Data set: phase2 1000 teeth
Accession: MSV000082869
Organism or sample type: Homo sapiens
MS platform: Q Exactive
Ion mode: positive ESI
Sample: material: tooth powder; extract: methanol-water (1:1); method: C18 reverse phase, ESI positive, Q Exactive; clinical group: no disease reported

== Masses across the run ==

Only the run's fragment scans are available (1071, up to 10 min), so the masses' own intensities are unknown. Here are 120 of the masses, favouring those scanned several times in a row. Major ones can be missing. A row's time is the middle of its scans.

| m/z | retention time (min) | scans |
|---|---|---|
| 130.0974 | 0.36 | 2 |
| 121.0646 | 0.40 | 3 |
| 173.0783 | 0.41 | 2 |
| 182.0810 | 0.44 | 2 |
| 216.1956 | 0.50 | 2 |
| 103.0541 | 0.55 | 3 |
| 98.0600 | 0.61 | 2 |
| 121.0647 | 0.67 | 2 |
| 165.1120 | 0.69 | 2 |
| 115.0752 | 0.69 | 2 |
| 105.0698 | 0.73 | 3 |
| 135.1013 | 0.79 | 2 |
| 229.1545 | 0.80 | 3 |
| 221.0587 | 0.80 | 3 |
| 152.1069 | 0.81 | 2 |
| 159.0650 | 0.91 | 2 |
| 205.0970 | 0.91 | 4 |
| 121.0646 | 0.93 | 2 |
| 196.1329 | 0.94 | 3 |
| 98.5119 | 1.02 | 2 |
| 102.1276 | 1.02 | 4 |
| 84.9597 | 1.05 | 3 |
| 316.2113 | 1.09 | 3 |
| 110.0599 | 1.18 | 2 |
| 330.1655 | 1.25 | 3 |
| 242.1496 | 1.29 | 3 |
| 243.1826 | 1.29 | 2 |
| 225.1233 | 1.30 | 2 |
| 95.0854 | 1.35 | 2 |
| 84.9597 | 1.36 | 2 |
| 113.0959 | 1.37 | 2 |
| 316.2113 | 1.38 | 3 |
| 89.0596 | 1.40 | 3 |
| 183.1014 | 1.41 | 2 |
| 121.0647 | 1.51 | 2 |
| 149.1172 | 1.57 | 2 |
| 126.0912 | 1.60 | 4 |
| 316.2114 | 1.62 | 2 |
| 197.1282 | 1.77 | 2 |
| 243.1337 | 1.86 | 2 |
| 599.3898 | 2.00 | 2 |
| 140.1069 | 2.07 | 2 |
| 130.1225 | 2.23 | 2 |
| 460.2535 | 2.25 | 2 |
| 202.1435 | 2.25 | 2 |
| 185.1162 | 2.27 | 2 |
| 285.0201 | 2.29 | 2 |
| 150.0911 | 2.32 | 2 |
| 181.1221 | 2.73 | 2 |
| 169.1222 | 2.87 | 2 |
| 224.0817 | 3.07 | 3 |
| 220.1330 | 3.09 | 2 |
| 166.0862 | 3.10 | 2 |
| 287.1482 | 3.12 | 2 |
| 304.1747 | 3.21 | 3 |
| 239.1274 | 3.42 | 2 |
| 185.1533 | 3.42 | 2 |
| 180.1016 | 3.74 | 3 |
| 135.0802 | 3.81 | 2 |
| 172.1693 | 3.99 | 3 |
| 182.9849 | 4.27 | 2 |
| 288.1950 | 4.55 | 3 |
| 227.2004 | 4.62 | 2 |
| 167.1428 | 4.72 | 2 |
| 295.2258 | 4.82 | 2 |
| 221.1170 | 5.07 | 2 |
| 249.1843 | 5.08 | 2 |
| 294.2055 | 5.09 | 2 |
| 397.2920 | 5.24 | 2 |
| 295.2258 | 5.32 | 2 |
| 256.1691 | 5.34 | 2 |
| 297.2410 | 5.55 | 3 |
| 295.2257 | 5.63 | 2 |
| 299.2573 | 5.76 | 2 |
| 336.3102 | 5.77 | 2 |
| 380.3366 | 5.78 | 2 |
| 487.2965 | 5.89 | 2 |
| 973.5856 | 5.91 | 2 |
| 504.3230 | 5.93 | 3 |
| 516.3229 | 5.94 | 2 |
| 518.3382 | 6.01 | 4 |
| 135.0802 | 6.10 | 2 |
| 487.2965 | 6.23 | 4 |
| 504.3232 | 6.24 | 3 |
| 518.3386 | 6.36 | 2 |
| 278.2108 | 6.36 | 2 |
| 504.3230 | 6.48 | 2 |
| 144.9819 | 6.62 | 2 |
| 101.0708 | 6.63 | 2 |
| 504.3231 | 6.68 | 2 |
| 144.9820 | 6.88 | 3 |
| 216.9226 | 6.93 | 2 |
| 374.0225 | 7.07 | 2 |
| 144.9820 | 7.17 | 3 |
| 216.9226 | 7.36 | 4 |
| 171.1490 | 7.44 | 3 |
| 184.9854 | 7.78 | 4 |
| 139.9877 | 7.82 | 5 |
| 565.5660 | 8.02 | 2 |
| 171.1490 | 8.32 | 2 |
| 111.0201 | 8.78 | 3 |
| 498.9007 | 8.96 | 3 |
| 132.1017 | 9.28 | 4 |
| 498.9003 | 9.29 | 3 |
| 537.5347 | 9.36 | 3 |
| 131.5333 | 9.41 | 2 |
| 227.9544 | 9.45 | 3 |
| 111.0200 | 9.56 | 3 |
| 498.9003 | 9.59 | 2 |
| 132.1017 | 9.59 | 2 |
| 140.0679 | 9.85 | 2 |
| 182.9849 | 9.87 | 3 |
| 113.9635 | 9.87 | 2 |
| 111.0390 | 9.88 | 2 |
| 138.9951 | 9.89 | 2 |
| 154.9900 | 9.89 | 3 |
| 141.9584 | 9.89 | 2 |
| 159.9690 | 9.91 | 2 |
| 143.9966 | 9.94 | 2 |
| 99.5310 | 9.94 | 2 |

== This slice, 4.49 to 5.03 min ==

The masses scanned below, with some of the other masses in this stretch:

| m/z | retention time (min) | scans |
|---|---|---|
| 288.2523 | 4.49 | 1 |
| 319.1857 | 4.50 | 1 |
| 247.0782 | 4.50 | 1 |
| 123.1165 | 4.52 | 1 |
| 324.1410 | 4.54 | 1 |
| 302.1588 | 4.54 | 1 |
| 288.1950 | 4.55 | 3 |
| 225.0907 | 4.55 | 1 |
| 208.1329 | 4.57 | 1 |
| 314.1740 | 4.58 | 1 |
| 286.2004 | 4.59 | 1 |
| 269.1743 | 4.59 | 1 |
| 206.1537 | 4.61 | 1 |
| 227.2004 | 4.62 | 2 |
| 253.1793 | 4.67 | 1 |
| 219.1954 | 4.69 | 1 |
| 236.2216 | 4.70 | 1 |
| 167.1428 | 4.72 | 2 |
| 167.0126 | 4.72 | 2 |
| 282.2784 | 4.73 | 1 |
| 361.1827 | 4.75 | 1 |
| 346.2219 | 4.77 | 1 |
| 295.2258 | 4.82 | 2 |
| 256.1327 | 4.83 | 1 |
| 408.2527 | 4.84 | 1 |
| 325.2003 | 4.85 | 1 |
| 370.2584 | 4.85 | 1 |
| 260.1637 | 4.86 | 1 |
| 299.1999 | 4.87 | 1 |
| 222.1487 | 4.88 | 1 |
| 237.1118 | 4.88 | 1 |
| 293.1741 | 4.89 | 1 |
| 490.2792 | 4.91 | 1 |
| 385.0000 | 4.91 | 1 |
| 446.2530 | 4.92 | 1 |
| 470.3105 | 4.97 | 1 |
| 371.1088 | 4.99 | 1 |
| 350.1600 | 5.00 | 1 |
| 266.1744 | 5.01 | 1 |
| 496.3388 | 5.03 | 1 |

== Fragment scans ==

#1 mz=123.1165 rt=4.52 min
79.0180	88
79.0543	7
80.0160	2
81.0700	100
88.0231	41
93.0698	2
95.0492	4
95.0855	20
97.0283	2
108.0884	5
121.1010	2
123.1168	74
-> Ion formula C9H15+; adduct and structure open.

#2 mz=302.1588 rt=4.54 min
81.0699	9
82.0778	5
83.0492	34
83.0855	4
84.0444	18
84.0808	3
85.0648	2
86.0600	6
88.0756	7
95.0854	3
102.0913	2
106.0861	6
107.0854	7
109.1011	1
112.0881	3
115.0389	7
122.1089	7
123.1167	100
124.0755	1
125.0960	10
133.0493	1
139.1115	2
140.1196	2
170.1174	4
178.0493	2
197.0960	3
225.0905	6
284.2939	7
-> Tentative composition C14H24NO6+.
Assigned peaks:
- 81.0699: C6H9+
- 83.0492: C5H7O+
- 83.0855: C6H11+
- 84.0444: C4H6NO+
- 86.0600: C4H8NO+
- 88.0756: C4H10NO+
- 106.0861: C4H12NO2+
- 107.0854: C8H11+
- 115.0389: C5H7O3+
- 123.1167: C9H15+
- 125.0960: C8H13O+

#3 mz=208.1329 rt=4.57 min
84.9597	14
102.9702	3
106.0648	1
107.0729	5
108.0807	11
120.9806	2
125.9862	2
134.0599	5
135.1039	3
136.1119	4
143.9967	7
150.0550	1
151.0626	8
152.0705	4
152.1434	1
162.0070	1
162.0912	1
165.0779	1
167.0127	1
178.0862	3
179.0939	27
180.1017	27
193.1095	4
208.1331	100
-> Ion formula C12H18NO2+; adduct and structure open. Likely class: Benzene and substituted derivatives. This scan alone may not settle the call.
Assigned peaks:
- 107.0729: C7H9N+•
- 108.0807: C7H10N+
- 134.0599: C8H8NO+
- 135.1039: C9H13N+•
- 136.1119: C9H14N+
- 151.0626: C8H9NO2+•
- 152.0705: C8H10NO2+
- 152.1434: C10H18N+
- 178.0862: C10H12NO2+
- 179.0939: C10H13NO2+•
- 180.1017: C10H14NO2+
- 193.1095: C11H15NO2+•
- 208.1331: C12H18NO2+ (precursor)

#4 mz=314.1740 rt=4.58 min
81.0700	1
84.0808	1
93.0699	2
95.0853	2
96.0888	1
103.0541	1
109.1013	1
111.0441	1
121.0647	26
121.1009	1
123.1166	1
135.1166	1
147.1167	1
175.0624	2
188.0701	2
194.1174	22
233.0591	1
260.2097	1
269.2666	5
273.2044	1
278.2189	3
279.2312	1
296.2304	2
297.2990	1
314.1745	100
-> Tentative composition C19H24NO3+. This scan alone may not settle the call.
Assigned peaks:
- 81.0700: C6H9+
- 93.0699: C7H9+
- 95.0853: C7H11+
- 109.1013: C8H13+
- 121.0647: C8H9O+
- 121.1009: C9H13+
- 123.1166: C9H15+
- 188.0701: C11H10NO2+
- 194.1174: C11H16NO2+
- 314.1745: C19H24NO3+ (precursor)

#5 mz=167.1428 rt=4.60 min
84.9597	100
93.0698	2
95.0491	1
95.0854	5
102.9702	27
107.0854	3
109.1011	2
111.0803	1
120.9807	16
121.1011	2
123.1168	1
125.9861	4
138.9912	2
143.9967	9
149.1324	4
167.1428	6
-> Ion formula C11H19O+; adduct and structure open. Much of the strong signal is not assigned to this ion.

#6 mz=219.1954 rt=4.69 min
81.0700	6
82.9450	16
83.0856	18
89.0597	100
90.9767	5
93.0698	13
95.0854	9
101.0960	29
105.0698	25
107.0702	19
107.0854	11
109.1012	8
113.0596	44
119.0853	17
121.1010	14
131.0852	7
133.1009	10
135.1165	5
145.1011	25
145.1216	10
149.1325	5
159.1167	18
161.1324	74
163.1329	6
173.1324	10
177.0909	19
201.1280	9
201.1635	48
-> Likely formula C12H26O3 ([M+H]+, ion C12H27O3+).

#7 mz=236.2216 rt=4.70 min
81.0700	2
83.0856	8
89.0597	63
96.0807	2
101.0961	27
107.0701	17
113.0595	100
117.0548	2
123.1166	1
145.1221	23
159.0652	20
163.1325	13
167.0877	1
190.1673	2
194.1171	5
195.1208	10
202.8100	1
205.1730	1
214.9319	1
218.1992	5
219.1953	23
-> Appears at about the same time as scan 6, and together they fit one molecule, C12H26O3, as [M+H]+ there and [M+NH4]+ here. That would make the ion C12H30NO3+.

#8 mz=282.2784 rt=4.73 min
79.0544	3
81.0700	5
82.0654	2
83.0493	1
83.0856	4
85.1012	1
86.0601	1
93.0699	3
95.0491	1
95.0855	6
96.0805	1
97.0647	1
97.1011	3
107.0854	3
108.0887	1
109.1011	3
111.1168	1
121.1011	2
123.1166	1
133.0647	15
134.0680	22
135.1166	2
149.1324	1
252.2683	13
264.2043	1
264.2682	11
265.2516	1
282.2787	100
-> Tentative composition C18H36NO+.
Assigned peaks:
- 79.0544: C6H7+
- 81.0700: C6H9+
- 82.0654: C5H8N+
- 83.0493: C5H7O+
- 83.0856: C6H11+
- 85.1012: C6H13+
- 86.0601: C4H8NO+
- 93.0699: C7H9+
- 95.0855: C7H11+
- 96.0805: C6H10N+
- 97.1011: C7H13+
- 107.0854: C8H11+
- 109.1011: C8H13+
- 111.1168: C8H15+
- 121.1011: C9H13+
- 123.1166: C9H15+
- 135.1166: C10H15+
- 252.2683: C17H34N+
- 264.2682: C18H34N+
- 282.2787: C18H36NO+ (precursor)

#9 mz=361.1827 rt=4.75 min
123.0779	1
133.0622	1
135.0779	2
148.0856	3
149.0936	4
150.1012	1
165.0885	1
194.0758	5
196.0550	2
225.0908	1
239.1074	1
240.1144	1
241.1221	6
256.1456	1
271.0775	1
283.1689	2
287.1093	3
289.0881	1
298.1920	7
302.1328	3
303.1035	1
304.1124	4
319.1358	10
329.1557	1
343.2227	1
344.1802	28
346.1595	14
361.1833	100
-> Precursor loses C3H6 to 319.1358. Ranked ion formulas (unconfirmed): C21H29O3S+, score 0.75; C15H30NaO8+, score 0.10. If C21H29O3S+: fragment formulas: 329.1557 C20H25O2S+, 319.1358 C18H23O3S+, 289.0881 C16H17O3S+, 287.1093 C17H19O2S+, 283.1689 C19H23O2+, 241.1221 C16H17O2+, 225.0908 C15H13O2+.

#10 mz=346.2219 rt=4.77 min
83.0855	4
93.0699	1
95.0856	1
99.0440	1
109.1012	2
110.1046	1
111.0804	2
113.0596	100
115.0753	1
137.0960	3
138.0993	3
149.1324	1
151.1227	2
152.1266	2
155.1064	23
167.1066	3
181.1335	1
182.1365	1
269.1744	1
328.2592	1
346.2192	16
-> Likely formula C17H28O6 ([M+NH4]+, ion C17H32NO6+).
Assigned peaks:
- 113.0596: C6H9O2+
- 155.1064: C9H15O2+
- 346.2192: C17H32NO6+ (precursor)

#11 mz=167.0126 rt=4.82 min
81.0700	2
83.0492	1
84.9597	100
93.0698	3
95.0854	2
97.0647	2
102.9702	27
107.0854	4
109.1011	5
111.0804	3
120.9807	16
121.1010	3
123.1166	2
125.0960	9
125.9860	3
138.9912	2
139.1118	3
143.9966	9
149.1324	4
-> Reads as inorganic or metal-containing ion.

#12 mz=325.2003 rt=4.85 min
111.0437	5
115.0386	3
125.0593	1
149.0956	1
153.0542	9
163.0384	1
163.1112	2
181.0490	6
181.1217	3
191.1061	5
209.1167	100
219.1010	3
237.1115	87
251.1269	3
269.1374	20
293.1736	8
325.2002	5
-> Likely formula C18H28O5 ([M+H]+, ion C18H29O5+).
Assigned peaks:
- 111.0437: C6H7O2+
- 153.0542: C8H9O3+
- 181.0490: C9H9O4+
- 191.1061: C12H15O2+
- 209.1167: C12H17O3+
- 237.1115: C13H17O4+
- 269.1374: C14H21O5+
- 293.1736: C17H25O4+
- 325.2002: C18H29O5+ (precursor)

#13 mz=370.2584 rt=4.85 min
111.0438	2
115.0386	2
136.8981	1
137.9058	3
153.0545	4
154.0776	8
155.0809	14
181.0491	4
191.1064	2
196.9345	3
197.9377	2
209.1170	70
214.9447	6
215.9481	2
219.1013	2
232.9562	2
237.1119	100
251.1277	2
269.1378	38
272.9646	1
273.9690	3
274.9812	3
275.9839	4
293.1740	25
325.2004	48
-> Tentative composition C20H36NO5+.
Assigned peaks:
- 209.1170: C12H17O3+
- 269.1378: C14H21O5+
- 293.1740: C17H25O4+
- 325.2004: C18H29O5+

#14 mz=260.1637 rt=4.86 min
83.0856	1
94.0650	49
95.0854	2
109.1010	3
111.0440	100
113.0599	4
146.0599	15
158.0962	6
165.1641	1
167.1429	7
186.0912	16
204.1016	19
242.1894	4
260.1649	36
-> Likely formula C16H21NO2 ([M+H]+, ion C16H22NO2+).
Assigned peaks:
- 94.0650: C6H8N+
- 111.0440: C6H7O2+
- 113.0599: C6H9O2+
- 146.0599: C9H8NO+
- 158.0962: C11H12N+
- 167.1429: C11H19O+
- 186.0912: C12H12NO+
- 204.1016: C12H14NO2+
- 260.1649: C16H22NO2+ (precursor)

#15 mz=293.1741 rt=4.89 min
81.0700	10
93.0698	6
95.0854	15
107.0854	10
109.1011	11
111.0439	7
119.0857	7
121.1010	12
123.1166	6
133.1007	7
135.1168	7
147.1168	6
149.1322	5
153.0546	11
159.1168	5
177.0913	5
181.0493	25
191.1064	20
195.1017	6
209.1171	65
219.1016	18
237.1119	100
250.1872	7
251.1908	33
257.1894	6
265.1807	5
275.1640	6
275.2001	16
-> Likely formula C17H24O4 ([M+H]+, ion C17H25O4+).
Assigned peaks:
- 81.0700: C6H9+
- 93.0698: C7H9+
- 95.0854: C7H11+
- 107.0854: C8H11+
- 109.1011: C8H13+
- 111.0439: C6H7O2+
- 119.0857: C9H11+
- 121.1010: C9H13+
- 123.1166: C9H15+
- 133.1007: C10H13+
- 135.1168: C10H15+
- 147.1168: C11H15+
- 149.1322: C11H17+
- 153.0546: C8H9O3+
- 159.1168: C12H15+
- 177.0913: C11H13O2+
- 181.0493: C9H9O4+
- 191.1064: C12H15O2+
- 195.1017: C11H15O3+
- 209.1171: C12H17O3+
- 219.1016: C13H15O3+
- 237.1119: C13H17O4+
- 275.1640: C17H23O3+

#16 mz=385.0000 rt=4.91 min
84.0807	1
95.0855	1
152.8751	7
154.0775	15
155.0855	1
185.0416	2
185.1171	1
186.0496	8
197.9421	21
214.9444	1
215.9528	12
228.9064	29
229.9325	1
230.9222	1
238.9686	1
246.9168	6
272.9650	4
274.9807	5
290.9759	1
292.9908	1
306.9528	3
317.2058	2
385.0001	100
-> Reads as inorganic or metal-containing ion.

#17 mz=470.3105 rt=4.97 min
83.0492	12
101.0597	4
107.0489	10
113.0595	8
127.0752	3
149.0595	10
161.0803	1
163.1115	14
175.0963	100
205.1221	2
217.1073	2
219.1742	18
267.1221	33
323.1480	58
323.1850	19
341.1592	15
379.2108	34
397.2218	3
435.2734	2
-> Likely formula C25H40O7 ([M+NH4]+, ion C25H44NO7+).
Possible structures for C25H40O7 [M+NH4]+ (probability):
- CCC(=O)OCC(CO)(CO)COC(=O)CCc1cc(C(C)(C)C)c(O)c(C(C)(C)C)c1 (in silico), p=0.20
- something else, p=0.80
Assigned peaks:
- 83.0492: C5H7O+
- 101.0597: C5H9O2+
- 107.0489: C7H7O+
- 113.0595: C6H9O2+
- 149.0595: C9H9O2+
- 163.1115: C11H15O+
- 175.0963: C8H15O4+
- 219.1742: C15H23O+
- 267.1221: C14H19O5+
- 323.1850: C18H27O5+
- 341.1592: C17H25O7+

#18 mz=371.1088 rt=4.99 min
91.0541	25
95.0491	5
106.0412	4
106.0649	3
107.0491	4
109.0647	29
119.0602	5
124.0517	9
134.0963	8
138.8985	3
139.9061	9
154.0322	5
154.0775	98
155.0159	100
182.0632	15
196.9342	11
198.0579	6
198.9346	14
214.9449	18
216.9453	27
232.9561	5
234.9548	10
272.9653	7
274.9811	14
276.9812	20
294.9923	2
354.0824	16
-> Likely formula C16H19NO4S2 ([M+NH4]+, ion C16H23N2O4S2+). Likely class: Benzene and substituted derivatives. This scan alone may not settle the call.
Possible structures for C16H19NO4S2 [M+NH4]+ (probability):
- CCN(S(=O)(=O)c1ccc(C)cc1)S(=O)(=O)c1ccc(C)cc1, p=0.44
- CCN(S(=O)(=O)c1ccccc1C)S(=O)(=O)c1ccccc1C, p=0.09
- something else, p=0.47
Assigned peaks:
- 91.0541: C7H7+
- 95.0491: C6H7O+
- 107.0491: C7H7O+
- 109.0647: C7H9O+
- 119.0602: C7H7N2+
- 134.0963: C9H12N+
- 154.0322: C7H8NOS+
- 154.0775: C12H10+•
- 155.0159: C7H7O2S+
- 182.0632: C9H12NOS+
- 198.0579: C9H12NO2S+
- 354.0824: C16H20NO4S2+

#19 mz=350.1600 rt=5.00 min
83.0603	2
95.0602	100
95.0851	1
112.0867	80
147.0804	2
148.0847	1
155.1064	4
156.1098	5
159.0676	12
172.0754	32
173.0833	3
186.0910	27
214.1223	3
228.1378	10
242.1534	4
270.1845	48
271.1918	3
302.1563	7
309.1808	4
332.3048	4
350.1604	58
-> Low-mass fragments fit 112.0867 C5H10N3+, 95.0602 C5H7N2+.

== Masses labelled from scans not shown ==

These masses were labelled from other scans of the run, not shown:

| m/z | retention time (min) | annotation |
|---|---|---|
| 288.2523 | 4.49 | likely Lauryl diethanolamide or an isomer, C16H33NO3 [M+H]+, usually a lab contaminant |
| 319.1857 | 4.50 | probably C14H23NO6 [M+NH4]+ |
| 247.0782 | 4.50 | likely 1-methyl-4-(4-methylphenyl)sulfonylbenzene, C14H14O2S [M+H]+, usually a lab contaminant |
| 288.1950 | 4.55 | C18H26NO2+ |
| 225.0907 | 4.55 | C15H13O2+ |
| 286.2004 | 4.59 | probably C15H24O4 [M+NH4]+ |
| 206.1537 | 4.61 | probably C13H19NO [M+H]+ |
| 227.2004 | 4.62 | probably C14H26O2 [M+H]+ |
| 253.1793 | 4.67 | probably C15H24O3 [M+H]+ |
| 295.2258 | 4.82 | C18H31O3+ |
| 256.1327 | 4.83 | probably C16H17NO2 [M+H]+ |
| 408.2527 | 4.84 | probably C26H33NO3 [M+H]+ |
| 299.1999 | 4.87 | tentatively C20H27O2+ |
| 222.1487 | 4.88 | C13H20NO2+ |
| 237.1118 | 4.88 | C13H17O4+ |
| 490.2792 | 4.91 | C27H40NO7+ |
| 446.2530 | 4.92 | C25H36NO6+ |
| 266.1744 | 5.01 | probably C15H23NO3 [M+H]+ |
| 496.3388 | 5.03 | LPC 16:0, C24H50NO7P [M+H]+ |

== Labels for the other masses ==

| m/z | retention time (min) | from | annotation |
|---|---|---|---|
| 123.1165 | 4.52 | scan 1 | probably C9H15+ |
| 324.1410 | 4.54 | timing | probably [M+Na]+ of the molecule that gives 319.1857 (C14H23NO6) |
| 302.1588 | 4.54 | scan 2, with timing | probably [M+H]+ of the molecule that gives 319.1857 (C14H23NO6) |
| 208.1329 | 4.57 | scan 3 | probably C12H18NO2+ |
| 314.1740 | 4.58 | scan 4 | tentatively C19H24NO3+ |
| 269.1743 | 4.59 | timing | probably [M+H]+ of the molecule that gives 286.2004 (C15H24O4) |
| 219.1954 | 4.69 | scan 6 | probably C12H26O3 [M+H]+ |
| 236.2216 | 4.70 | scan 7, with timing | probably [M+NH4]+ of the molecule that gives 219.1954 (C12H26O3) |
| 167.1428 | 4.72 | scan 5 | probably C11H19O+ (the spectrum may be mixed) |
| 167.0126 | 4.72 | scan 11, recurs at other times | probably an inorganic or metal-containing ion (perhaps background, or a peak's tail) |
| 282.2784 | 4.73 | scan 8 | tentatively C18H36NO+ |
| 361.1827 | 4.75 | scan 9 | not assigned |
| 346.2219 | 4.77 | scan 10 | probably C17H28O6 [M+NH4]+ |
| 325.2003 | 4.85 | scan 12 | probably C18H28O5 [M+H]+ |
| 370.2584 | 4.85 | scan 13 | tentatively C20H36NO5+ |
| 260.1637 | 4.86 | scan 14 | probably C16H21NO2 [M+H]+ |
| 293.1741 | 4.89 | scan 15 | probably C17H24O4 [M+H]+ |
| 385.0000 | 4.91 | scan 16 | probably an inorganic or metal-containing ion |
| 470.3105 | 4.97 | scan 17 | probably C25H40O7 [M+NH4]+ |
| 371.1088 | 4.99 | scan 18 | probably C16H19NO4S2 [M+NH4]+ |
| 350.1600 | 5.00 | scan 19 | not assigned |

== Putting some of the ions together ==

- At 4.50 min, 3 masses probably come from one molecule, C14H23NO6: 319.1857 [M+NH4]+, 302.1588 [M+H]+ and 324.1410 [M+Na]+.
- At 4.59 min, 2 masses probably come from one molecule, C15H24O4: 286.2004 [M+NH4]+ and 269.1743 [M+H]+.
- At 4.69 min, 2 masses probably come from one molecule, C12H26O3: 219.1954 [M+H]+ and 236.2216 [M+NH4]+.